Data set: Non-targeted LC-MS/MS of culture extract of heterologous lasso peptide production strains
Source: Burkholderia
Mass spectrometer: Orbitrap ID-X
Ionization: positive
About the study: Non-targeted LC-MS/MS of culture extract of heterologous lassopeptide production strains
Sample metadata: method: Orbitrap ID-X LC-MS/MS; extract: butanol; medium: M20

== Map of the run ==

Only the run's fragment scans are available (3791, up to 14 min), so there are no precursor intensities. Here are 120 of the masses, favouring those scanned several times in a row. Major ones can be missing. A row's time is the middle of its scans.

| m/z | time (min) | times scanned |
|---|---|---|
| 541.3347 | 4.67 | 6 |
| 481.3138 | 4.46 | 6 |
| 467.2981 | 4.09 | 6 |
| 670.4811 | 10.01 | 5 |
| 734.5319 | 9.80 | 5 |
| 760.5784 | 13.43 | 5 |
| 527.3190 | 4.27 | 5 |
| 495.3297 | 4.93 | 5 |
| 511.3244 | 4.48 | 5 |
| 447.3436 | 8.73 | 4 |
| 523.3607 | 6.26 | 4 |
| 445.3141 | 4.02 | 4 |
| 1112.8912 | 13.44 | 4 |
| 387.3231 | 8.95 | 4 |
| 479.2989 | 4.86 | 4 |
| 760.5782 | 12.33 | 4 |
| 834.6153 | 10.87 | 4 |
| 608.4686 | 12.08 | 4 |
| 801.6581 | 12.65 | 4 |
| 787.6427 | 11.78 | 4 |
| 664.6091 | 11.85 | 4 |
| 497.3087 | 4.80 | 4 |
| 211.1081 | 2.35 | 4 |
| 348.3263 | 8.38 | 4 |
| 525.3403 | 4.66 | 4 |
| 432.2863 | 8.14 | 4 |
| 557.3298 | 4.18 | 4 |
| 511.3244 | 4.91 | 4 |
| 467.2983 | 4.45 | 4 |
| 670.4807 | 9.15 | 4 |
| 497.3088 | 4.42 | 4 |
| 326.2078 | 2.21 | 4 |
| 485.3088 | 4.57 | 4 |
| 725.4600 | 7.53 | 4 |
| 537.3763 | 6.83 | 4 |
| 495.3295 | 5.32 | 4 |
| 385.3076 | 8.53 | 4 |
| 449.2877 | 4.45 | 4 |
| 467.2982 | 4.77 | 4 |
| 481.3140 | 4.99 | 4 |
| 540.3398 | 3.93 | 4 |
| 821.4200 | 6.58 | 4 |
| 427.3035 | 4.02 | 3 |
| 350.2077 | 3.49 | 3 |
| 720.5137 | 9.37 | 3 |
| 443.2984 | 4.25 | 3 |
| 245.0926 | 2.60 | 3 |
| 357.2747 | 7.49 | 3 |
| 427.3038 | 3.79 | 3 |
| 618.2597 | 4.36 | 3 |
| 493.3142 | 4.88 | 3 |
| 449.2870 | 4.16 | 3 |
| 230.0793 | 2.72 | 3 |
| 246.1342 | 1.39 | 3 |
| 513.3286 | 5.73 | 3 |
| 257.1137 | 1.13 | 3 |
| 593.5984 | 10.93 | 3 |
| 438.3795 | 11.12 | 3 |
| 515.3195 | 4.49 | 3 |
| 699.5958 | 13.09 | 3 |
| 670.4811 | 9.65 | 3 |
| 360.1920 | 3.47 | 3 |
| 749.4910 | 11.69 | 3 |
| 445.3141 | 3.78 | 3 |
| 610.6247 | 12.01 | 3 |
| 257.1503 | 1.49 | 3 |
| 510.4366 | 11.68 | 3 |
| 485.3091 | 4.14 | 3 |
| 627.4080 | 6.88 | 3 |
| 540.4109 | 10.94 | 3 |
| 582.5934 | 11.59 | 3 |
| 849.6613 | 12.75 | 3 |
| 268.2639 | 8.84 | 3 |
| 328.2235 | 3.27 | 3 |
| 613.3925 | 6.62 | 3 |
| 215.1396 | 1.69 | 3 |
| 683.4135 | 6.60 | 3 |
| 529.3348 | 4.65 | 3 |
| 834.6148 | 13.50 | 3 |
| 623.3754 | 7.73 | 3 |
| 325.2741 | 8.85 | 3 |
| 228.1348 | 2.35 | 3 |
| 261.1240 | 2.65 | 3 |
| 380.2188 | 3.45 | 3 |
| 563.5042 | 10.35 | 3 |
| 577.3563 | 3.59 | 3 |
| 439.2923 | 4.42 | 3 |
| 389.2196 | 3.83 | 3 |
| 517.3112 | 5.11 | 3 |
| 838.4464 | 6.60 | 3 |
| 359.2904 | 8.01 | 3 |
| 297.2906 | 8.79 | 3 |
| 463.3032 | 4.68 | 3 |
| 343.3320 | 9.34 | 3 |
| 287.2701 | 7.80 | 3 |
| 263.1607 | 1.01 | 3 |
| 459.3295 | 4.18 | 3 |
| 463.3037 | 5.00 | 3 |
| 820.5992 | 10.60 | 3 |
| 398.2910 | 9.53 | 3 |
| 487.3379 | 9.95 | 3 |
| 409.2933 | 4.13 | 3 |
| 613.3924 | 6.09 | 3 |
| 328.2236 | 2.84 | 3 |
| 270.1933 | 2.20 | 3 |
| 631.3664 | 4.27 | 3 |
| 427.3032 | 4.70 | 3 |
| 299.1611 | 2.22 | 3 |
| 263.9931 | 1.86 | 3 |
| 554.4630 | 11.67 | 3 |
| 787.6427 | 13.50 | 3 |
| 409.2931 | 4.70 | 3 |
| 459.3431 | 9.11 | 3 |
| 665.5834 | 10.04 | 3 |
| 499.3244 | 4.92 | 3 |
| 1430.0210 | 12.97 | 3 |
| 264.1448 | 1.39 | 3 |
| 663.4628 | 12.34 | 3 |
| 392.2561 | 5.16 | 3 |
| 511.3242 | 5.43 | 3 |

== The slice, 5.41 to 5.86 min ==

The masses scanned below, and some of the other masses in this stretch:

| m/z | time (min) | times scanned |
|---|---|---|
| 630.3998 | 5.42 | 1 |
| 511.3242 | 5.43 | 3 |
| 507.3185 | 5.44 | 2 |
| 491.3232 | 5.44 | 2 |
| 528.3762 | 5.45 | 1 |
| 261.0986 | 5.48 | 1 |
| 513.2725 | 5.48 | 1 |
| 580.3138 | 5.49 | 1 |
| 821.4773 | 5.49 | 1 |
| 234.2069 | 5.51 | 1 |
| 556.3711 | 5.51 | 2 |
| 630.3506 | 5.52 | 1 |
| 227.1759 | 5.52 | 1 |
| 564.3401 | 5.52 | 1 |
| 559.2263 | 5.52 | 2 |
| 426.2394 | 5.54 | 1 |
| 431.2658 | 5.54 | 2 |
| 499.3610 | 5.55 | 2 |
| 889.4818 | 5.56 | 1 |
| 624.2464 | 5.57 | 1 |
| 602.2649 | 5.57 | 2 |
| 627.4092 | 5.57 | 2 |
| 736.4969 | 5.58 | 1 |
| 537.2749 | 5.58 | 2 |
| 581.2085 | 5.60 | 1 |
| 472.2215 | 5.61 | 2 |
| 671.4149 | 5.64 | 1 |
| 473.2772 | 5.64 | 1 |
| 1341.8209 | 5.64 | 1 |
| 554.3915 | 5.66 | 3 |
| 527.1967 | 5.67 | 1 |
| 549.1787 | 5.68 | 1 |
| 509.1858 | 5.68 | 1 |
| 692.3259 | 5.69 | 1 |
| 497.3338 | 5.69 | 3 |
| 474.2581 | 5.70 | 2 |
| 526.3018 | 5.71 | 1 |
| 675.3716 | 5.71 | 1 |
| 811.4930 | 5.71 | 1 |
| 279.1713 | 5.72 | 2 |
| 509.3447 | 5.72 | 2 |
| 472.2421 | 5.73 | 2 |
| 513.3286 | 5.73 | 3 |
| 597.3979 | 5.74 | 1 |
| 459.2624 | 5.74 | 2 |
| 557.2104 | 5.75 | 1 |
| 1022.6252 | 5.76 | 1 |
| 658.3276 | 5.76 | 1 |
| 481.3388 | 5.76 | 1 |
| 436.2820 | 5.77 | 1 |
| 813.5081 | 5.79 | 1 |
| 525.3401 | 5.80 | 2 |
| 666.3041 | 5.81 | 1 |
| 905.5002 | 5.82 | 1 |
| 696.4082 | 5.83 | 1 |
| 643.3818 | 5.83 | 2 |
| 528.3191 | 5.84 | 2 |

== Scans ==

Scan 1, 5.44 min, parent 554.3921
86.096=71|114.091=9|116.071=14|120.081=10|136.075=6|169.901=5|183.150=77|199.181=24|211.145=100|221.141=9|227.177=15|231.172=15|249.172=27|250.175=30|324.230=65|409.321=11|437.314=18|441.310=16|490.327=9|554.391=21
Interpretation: C28H52N5O6+; most likely C28H51N5O6 as [M+H]+. No structure assigned. This scan alone may not settle the call. Confidence 0.91.
Peaks: 86.096 C5H12N+; 114.091 C6H12NO+; 116.071 C5H10NO2+; 120.081 C8H10N+; 136.075 C8H10NO+; 183.150 C10H19N2O+; 199.181 C11H23N2O+; 211.145 C11H19N2O2+; 249.172 C15H23NO2+•; 409.321 C27H41N2O+; 490.327 C27H44N3O5+; 554.391 C28H52N5O6+ precursor

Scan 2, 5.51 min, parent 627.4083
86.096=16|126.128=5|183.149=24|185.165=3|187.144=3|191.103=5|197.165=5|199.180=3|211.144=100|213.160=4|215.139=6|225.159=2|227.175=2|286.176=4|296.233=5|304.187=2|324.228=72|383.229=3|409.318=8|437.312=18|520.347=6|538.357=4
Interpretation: C30H55N6O8+; most likely C30H54N6O8 as [M+H]+. No structure assigned. Confidence 0.99.
Peaks: 86.096 C5H12N+; 126.128 C8H16N+; 183.149 C10H19N2O+; 191.103 C7H15N2O4+; 197.165 C11H21N2O+; 211.144 C11H19N2O2+; 215.139 C10H19N2O3+; 296.233 C16H30N3O2+; 324.228 C17H30N3O3+

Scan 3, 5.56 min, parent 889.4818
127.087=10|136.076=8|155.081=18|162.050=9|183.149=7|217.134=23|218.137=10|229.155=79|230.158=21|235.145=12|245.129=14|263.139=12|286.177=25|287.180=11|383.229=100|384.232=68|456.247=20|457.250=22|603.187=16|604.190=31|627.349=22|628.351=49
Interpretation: [M+H]+ of C46H64N8O10; a weak lead is CCC(C)C(NC(=O)C1CCCN1C(=O)CNC(=O)C1CCCN1C(=O)C(Cc1ccccc1)NC(=O)C1CCCN1C(=O)C(Cc1ccc(O)cc1)NC(=O)C(N)C(C)C)C(=O)O or something close to it. Confidence 0.51. Class: Carboxylic acids and derivatives.
Structure candidates for C46H64N8O10 [M+H]+, most likely first: CCC(C)C(NC(=O)C1CCCN1C(=O)CNC(=O)C1CCCN1C(=O)C(Cc1ccccc1)NC(=O)C1CCCN1C(=O)C(Cc1ccc(O)cc1)NC(=O)C(N)C(C)C)C(=O)O (0.38); not listed (0.62)
Peaks: 127.087 C6H11N2O+; 136.076 C8H10NO+; 155.081 C7H11N2O2+; 162.050 C4H8N3O4+; 183.149 C10H19N2O+; 217.134 C13H17N2O+; 229.155 C11H21N2O3+; 235.145 C13H19N2O2+; 245.129 C14H17N2O2+; 263.139 C14H19N2O3+; 603.187 C31H29N3O10+•; 604.190 C31H30N3O10+

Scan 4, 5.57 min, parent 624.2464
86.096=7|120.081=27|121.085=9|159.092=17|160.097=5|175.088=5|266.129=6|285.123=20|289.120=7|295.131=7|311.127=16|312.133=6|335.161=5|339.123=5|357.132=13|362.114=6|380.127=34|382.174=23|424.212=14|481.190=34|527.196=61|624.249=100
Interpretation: Ion formula probably C29H39N5NaO7S+. Confidence 0.60.
Peaks: 86.096 C5H12N+; 120.081 C8H10N+; 159.092 C10H11N2+; 295.131 C17H20NaO3+; 527.196 C26H31N4O6S+ loss of C3H8NNaO; 624.249 C29H39N5NaO7S+ precursor

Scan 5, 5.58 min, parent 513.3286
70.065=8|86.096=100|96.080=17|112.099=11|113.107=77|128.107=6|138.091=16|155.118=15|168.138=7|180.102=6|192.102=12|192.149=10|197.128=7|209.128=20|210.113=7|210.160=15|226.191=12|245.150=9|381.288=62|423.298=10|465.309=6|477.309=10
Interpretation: Candidate ion formulas, none certain: C25H45N4O7+, score 0.33. Small ions: 113.107 C6H13N2+, 96.080 C6H10N+, 86.096 C5H12N+, 70.065 C4H8N+. Possible markers: 86.096 (leucine or isoleucine immonium).

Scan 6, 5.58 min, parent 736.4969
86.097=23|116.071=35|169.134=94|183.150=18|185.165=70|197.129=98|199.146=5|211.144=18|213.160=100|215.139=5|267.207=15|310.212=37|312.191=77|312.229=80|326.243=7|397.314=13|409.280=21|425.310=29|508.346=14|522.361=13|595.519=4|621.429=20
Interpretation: Small ions: 169.134 C9H17N2O+, 116.071 C5H10NO2+, 86.097 C5H12N+. Possible markers: 86.097 (leucine or isoleucine immonium).

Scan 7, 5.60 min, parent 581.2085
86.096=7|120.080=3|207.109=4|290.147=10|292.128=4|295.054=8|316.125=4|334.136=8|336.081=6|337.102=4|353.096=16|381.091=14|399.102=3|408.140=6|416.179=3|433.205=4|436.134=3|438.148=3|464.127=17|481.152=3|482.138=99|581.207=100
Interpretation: Ion formula probably C24H38N4NaO7S2+. Confidence 0.51.
Peaks: 86.096 C5H12N+; 207.109 C6H15N4O4+; 290.147 C13H21N3NaO3+; 464.127 C19H27N3NaO5S2+; 482.138 C19H29N3NaO6S2+ loss of C5H9NO; 581.207 C24H38N4NaO7S2+ precursor

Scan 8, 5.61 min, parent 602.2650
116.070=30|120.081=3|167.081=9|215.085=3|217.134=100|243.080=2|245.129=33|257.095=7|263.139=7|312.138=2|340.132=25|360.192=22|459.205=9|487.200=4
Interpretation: C29H40N5O7S+; most likely C29H39N5O7S as [M+H]+. No structure assigned. Confidence 1.00.
Structure candidates for C29H39N5O7S [M+H]+, most likely first: CSCCC(NC(=O)C1CCC(=O)N1)C(=O)N1CCCC1C(=O)NC(Cc1ccccc1)C(=O)N1CCCC1C(=O)O (in silico) (0.22); not listed (0.78)
Peaks: 116.070 C5H10NO2+; 167.081 C8H11N2O2+; 217.134 C13H17N2O+; 245.129 C14H17N2O2+; 263.139 C14H19N2O3+; 340.132 C15H22N3O4S+; 459.205 C23H31N4O4S+; 487.200 C24H31N4O5S+

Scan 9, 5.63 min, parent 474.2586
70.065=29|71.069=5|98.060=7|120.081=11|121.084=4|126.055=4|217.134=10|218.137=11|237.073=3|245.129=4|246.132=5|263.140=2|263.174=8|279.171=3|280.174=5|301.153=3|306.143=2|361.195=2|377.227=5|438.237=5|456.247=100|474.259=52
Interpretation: Mass differences fit H2O to 456.247. Small ions: 120.081 C8H10N+, 98.060 C5H8NO+, 70.065 C4H8N+. Possible markers: 70.065 (proline immonium).

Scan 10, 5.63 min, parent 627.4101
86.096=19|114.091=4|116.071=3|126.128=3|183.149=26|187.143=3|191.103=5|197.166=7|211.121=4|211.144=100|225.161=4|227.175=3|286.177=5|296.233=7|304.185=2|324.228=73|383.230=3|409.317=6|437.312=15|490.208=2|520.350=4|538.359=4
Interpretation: C30H55N6O8+; most likely C30H54N6O8 as [M+H]+. No structure assigned. Confidence 0.99.
Peaks: 86.096 C5H12N+; 183.149 C10H19N2O+; 191.103 C7H15N2O4+; 197.166 C11H21N2O+; 211.144 C11H19N2O2+; 296.233 C16H30N3O2+; 324.228 C17H30N3O3+; 538.359 C27H48N5O6+ loss of C3H7NO2

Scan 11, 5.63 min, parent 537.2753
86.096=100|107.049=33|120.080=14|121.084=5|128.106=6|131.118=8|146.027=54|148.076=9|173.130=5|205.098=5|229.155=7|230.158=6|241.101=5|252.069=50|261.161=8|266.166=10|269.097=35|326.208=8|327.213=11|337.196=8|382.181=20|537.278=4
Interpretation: Candidate ion formulas, none certain: C26H41N4O6S+, score 0.09. Small ions: 120.080 C8H10N+, 107.049 C7H7O+, 86.096 C5H12N+. Possible markers: 86.096 (leucine or isoleucine immonium).

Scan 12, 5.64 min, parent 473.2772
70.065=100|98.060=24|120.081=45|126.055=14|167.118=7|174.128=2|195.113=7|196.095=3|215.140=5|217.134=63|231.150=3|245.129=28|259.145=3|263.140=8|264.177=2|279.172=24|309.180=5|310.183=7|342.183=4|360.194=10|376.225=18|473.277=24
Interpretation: C25H37N4O5+; most likely C25H36N4O5 as [M+H]+. No structure assigned. Confidence 1.00.
Structure candidates for C25H36N4O5 [M+H]+, most likely first: CC(C)CC(NC(=O)C(Cc1ccccc1)NC(=O)C1CCCN1C(=O)C1CCCN1)C(=O)O (in silico) (0.16); CCC(C)C(NC(=O)C(Cc1ccccc1)NC(=O)C1CCCN1C(=O)C1CCCN1)C(=O)O (in silico) (0.07); not listed (0.77)
Peaks: 70.065 C4H8N+; 98.060 C5H8NO+; 120.081 C8H10N+; 126.055 C6H8NO2+; 167.118 C9H15N2O+; 195.113 C10H15N2O2+; 215.140 C10H19N2O3+; 217.134 C13H17N2O+; 245.129 C14H17N2O2+; 263.140 C14H19N2O3+; 309.180 C16H25N2O4+; 473.277 C25H37N4O5+ precursor

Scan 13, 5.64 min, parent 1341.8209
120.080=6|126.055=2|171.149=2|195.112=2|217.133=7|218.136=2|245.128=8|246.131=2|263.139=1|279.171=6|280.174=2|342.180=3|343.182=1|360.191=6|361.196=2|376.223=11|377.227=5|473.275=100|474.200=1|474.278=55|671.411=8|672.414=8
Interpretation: Ion formula probably C70H109N12O14+. Confidence 0.85.
Peaks: 120.080 C8H10N+; 217.133 C13H17N2O+; 245.128 C14H17N2O2+; 279.171 C15H23N2O3+; 360.191 C19H26N3O4+

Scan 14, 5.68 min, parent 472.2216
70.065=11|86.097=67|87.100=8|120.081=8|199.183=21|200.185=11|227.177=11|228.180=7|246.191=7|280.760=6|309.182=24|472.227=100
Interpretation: Small ions: 120.081 C8H10N+, 86.097 C5H12N+, 70.065 C4H8N+. Possible markers: 86.097 (leucine or isoleucine immonium), 70.065 (proline immonium).

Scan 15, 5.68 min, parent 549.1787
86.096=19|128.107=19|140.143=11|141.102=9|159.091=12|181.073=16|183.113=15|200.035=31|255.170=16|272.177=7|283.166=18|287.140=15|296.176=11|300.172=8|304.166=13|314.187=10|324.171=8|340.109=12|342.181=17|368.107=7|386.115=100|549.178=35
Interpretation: Ion formula probably C26H30N4NaO6S+. This ion alone may not settle the call. Confidence 0.83.
Peaks: 86.096 C5H12N+; 128.107 C7H14NO+; 140.143 C9H18N+; 141.102 C7H13N2O+; 159.091 C10H11N2+; 181.073 C10H10N2Na+; 183.113 C9H15N2O2+; 255.170 C13H23N2O3+; 342.181 C19H24N3O3+; 549.178 C26H30N4NaO6S+ precursor

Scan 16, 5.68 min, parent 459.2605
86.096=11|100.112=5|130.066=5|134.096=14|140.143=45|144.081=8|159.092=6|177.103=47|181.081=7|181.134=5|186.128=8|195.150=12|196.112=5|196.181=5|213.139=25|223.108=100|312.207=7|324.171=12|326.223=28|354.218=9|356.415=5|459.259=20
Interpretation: Candidate ion formulas, none certain: C24H35N4O5+, score 0.17. Small ions: 159.092 C10H11N2+, 144.081 C10H10N+, 140.143 C9H18N+, 134.096 C9H12N+, 130.066 C9H8N+, 100.112 C6H14N+, 86.096 C5H12N+.

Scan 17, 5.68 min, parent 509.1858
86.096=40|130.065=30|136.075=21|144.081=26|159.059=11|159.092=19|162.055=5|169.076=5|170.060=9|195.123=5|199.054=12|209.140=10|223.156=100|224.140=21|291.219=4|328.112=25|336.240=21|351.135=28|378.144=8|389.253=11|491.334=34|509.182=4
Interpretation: Ion formula probably C26H29N4O5S+. This ion alone may not settle the call. Confidence 0.52.
Peaks: 86.096 C5H12N+; 130.065 C9H8N+; 136.075 C8H10NO+; 144.081 C10H10N+; 159.059 C6H11N2OS+; 159.092 C10H11N2+; 162.055 C9H8NO2+; 209.140 C10H17N4O+; 223.156 C11H19N4O+; 224.140 C11H18N3O2+; 351.135 C20H19N2O4+; 378.144 C21H20N3O4+; 509.182 C26H29N4O5S+ precursor

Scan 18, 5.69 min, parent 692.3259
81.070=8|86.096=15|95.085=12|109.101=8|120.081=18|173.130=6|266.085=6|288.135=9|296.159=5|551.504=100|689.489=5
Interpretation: Small ions: 120.081 C8H10N+, 109.101 C8H13+, 95.085 C7H11+, 86.096 C5H12N+, 81.070 C6H9+. Possible markers: 120.081 (phenylalanine immonium).

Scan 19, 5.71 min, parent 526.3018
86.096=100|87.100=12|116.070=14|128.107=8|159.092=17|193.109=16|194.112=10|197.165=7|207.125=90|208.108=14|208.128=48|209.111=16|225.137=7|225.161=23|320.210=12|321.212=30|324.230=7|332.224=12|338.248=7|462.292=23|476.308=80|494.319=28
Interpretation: The ion is C27H44NO9+. This scan alone may not settle the call.

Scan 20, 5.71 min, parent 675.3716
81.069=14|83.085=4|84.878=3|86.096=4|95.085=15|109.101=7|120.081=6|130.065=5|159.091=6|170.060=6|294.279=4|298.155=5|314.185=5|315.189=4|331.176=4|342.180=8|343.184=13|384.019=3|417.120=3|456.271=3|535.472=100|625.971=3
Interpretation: Small ions: 159.091 C10H11N2+, 120.081 C8H10N+, 109.101 C8H13+, 95.085 C7H11+, 81.069 C6H9+.

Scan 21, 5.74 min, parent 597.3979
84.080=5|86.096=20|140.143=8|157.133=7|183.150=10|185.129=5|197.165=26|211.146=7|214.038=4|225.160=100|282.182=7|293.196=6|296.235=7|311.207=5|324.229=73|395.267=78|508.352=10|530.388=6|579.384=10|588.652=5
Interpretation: Ion formula probably C29H53N6O7+. Confidence 0.73.
Structure candidates for C29H52N6O7 [M+H]+, most likely first: CCC(CC)NC(=O)NC(C(=O)NC(CC(=O)N1CCCC1)C(=O)NC(CC(=O)O)C(=O)NCCC(C)C)C(C)(C)C (0.06); CCC(CC)NC(=O)NC(C(=O)NC(CC(=O)N1CCCC1)C(=O)NC(CC(=O)O)C(=O)NCC(C)(C)C)C(C)(C)C (0.04); CCC(C)C(NC(=O)C1CCCN1)C(=O)NC(CC(C)C)C(=O)NC(CC(C)C)C(=O)NC(C)C(=O)NC(C)C(=O)O (in silico) (0.04); not listed (0.86)
Peaks: 84.080 C5H10N+; 86.096 C5H12N+; 140.143 C9H18N+; 157.133 C8H17N2O+; 183.150 C10H19N2O+; 185.129 C9H17N2O2+; 197.165 C11H21N2O+; 225.160 C12H21N2O2+; 282.182 C14H24N3O3+; 293.196 C14H29O6+; 579.384 C29H51N6O6+ loss of H2O

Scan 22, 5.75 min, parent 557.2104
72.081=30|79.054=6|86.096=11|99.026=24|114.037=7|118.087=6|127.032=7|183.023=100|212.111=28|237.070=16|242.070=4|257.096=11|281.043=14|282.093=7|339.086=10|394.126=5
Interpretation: Small ions: 118.087 C5H12NO2+, 86.096 C5H12N+, 79.054 C6H7+, 72.081 C4H10N+.

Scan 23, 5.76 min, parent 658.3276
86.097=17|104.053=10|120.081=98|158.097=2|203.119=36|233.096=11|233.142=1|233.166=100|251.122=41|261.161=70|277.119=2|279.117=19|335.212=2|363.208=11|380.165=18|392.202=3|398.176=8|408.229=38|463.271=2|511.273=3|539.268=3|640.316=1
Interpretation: C33H48N5O7S+; most likely C33H47N5O7S as [M+H]+. No structure assigned. Confidence 0.81.
Structure candidates for C33H47N5O7S [M+H]+, most likely first: CSCCC(NC(=O)C(Cc1ccccc1)NC(=O)C(N)CC(C)C)C(=O)NC(Cc1ccccc1)C(=O)NC(C(=O)O)C(C)O (in silico) (0.08); CSCCC(NC(=O)C(N)Cc1ccccc1)C(=O)NC(C(=O)NC(Cc1ccccc1)C(=O)NC(CC(C)C)C(=O)O)C(C)O (in silico) (0.03); not listed (0.89)
Peaks: 86.097 C5H12N+; 104.053 C4H10NS+; 120.081 C8H10N+; 203.119 C12H15N2O+; 233.166 C14H21N2O+; 251.122 C13H19N2OS+; 261.161 C15H21N2O2+

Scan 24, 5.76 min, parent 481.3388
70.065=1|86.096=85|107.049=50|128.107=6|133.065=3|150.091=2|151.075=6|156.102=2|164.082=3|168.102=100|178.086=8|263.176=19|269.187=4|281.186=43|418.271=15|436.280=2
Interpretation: C25H45N4O5+; most likely C25H41N3O5 as [M+NH4]+. No structure assigned. Confidence 0.76.
Peaks: 86.096 C5H12N+; 107.049 C7H7O+; 128.107 C7H14NO+; 151.075 C9H11O2+; 168.102 C9H14NO2+; 178.086 C10H12NO2+; 263.176 C15H23N2O2+; 269.187 C14H25N2O3+; 281.186 C15H25N2O3+; 418.271 C23H36N3O4+

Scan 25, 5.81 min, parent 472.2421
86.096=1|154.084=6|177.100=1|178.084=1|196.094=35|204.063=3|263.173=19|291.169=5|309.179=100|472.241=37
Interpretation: C23H35N3NaO6+; most likely C23H35N3O6 as [M+Na]+. No structure assigned. Confidence 0.99.
Peaks: 154.084 C6H13NNaO2+; 196.094 C8H15NNaO3+; 263.173 C13H24N2NaO2+; 291.169 C14H24N2NaO3+; 309.179 C14H26N2NaO4+; 472.241 C23H35N3NaO6+ precursor

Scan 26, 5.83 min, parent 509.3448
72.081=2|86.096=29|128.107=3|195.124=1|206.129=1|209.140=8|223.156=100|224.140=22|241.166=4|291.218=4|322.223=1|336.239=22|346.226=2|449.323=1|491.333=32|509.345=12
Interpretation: Ion formula probably C25H45N6O5+. Confidence 0.61.
Peaks: 86.096 C5H12N+; 209.140 C10H17N4O+; 223.156 C11H19N4O+; 224.140 C11H18N3O2+; 336.239 C17H30N5O2+; 491.333 C25H43N6O4+ loss of H2O; 509.345 C25H45N6O5+ precursor

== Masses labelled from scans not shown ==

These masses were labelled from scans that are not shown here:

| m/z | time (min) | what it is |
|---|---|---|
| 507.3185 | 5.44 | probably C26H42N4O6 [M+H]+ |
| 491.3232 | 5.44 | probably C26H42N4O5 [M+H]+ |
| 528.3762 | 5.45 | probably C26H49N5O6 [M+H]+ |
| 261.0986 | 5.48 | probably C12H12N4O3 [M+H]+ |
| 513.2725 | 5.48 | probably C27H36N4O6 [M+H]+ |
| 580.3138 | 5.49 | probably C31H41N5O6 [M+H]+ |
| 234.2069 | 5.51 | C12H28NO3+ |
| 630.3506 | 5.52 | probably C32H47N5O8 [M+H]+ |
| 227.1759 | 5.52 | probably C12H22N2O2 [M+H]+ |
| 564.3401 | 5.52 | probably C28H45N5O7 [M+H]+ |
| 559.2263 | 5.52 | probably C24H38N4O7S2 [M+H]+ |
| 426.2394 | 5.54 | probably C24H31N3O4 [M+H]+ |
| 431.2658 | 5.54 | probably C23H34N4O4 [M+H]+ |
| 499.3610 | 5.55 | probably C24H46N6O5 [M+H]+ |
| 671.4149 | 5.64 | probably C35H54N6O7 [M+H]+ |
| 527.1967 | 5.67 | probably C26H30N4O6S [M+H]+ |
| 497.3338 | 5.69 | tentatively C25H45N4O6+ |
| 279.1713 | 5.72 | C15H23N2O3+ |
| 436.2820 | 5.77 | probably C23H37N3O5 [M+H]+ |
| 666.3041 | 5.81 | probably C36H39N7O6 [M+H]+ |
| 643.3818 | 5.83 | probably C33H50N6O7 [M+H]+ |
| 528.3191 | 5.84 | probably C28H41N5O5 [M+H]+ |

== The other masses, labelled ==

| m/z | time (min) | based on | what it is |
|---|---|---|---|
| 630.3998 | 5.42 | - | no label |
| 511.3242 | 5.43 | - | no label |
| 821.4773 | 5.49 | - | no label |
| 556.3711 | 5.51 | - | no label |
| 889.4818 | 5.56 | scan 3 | tentatively CCC(C)C(NC(=O)C1CCCN1C(=O)CNC(=O)C1CCCN1C(=O)C(Cc1ccccc1)NC(=O)C1CCCN1C(=O)C(Cc1ccc(O)cc1)NC(=O)C(N)C(C)C)C(=O)O or an isomer, C46H64N8O10 [M+H]+ |
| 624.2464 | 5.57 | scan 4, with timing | probably [M+Na]+ of the molecule that gives 602.2649 (C29H39N5O7S) |
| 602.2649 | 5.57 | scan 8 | probably C29H39N5O7S [M+H]+ |
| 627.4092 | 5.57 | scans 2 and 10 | probably C30H54N6O8 [M+H]+ |
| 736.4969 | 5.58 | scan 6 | no label |
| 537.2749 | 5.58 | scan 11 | no label |
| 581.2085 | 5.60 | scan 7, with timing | probably [M+Na]+ of the molecule that gives 559.2263 (C24H38N4O7S2) |
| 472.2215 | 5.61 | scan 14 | no label |
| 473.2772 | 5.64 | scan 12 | probably C25H36N4O5 [M+H]+ |
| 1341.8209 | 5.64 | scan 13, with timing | probably [2M+H]+ of the molecule that gives 671.4149 (C35H54N6O7) |
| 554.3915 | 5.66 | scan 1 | probably C28H51N5O6 [M+H]+ |
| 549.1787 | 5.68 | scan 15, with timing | probably [M+Na]+ of the molecule that gives 527.1967 (C26H30N4O6S) |
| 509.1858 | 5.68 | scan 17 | tentatively C26H29N4O5S+ |
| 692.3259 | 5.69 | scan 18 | no label |
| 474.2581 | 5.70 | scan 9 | no label |
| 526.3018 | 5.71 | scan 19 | probably C27H44NO9+ |
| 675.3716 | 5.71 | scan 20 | no label |
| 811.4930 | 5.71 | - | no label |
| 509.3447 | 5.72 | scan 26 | tentatively C25H45N6O5+ |
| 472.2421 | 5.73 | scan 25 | probably C23H35N3O6 [M+Na]+ |
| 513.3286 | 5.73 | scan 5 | no label |
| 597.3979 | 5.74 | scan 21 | tentatively C29H53N6O7+ |
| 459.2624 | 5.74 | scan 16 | no label |
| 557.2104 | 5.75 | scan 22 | no label |
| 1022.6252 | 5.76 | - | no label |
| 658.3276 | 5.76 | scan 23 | probably C33H47N5O7S [M+H]+ |
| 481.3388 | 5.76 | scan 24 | probably C25H41N3O5 [M+NH4]+ |
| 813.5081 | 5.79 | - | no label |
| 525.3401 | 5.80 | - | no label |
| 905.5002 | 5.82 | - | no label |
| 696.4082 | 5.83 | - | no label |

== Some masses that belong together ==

- At 5.52 min, 2 masses probably come from one molecule, C24H38N4O7S2: 559.2263 [M+H]+ and 581.2085 [M+Na]+.
- At 5.57 min, 2 masses probably come from one molecule, C29H39N5O7S: 602.2649 [M+H]+ and 624.2464 [M+Na]+.
- At 5.64 min, 2 masses probably come from one molecule, C35H54N6O7: 671.4149 [M+H]+ and 1341.8209 [2M+H]+.
- At 5.67 min, 2 masses probably come from one molecule, C26H30N4O6S: 527.1967 [M+H]+ and 549.1787 [M+Na]+.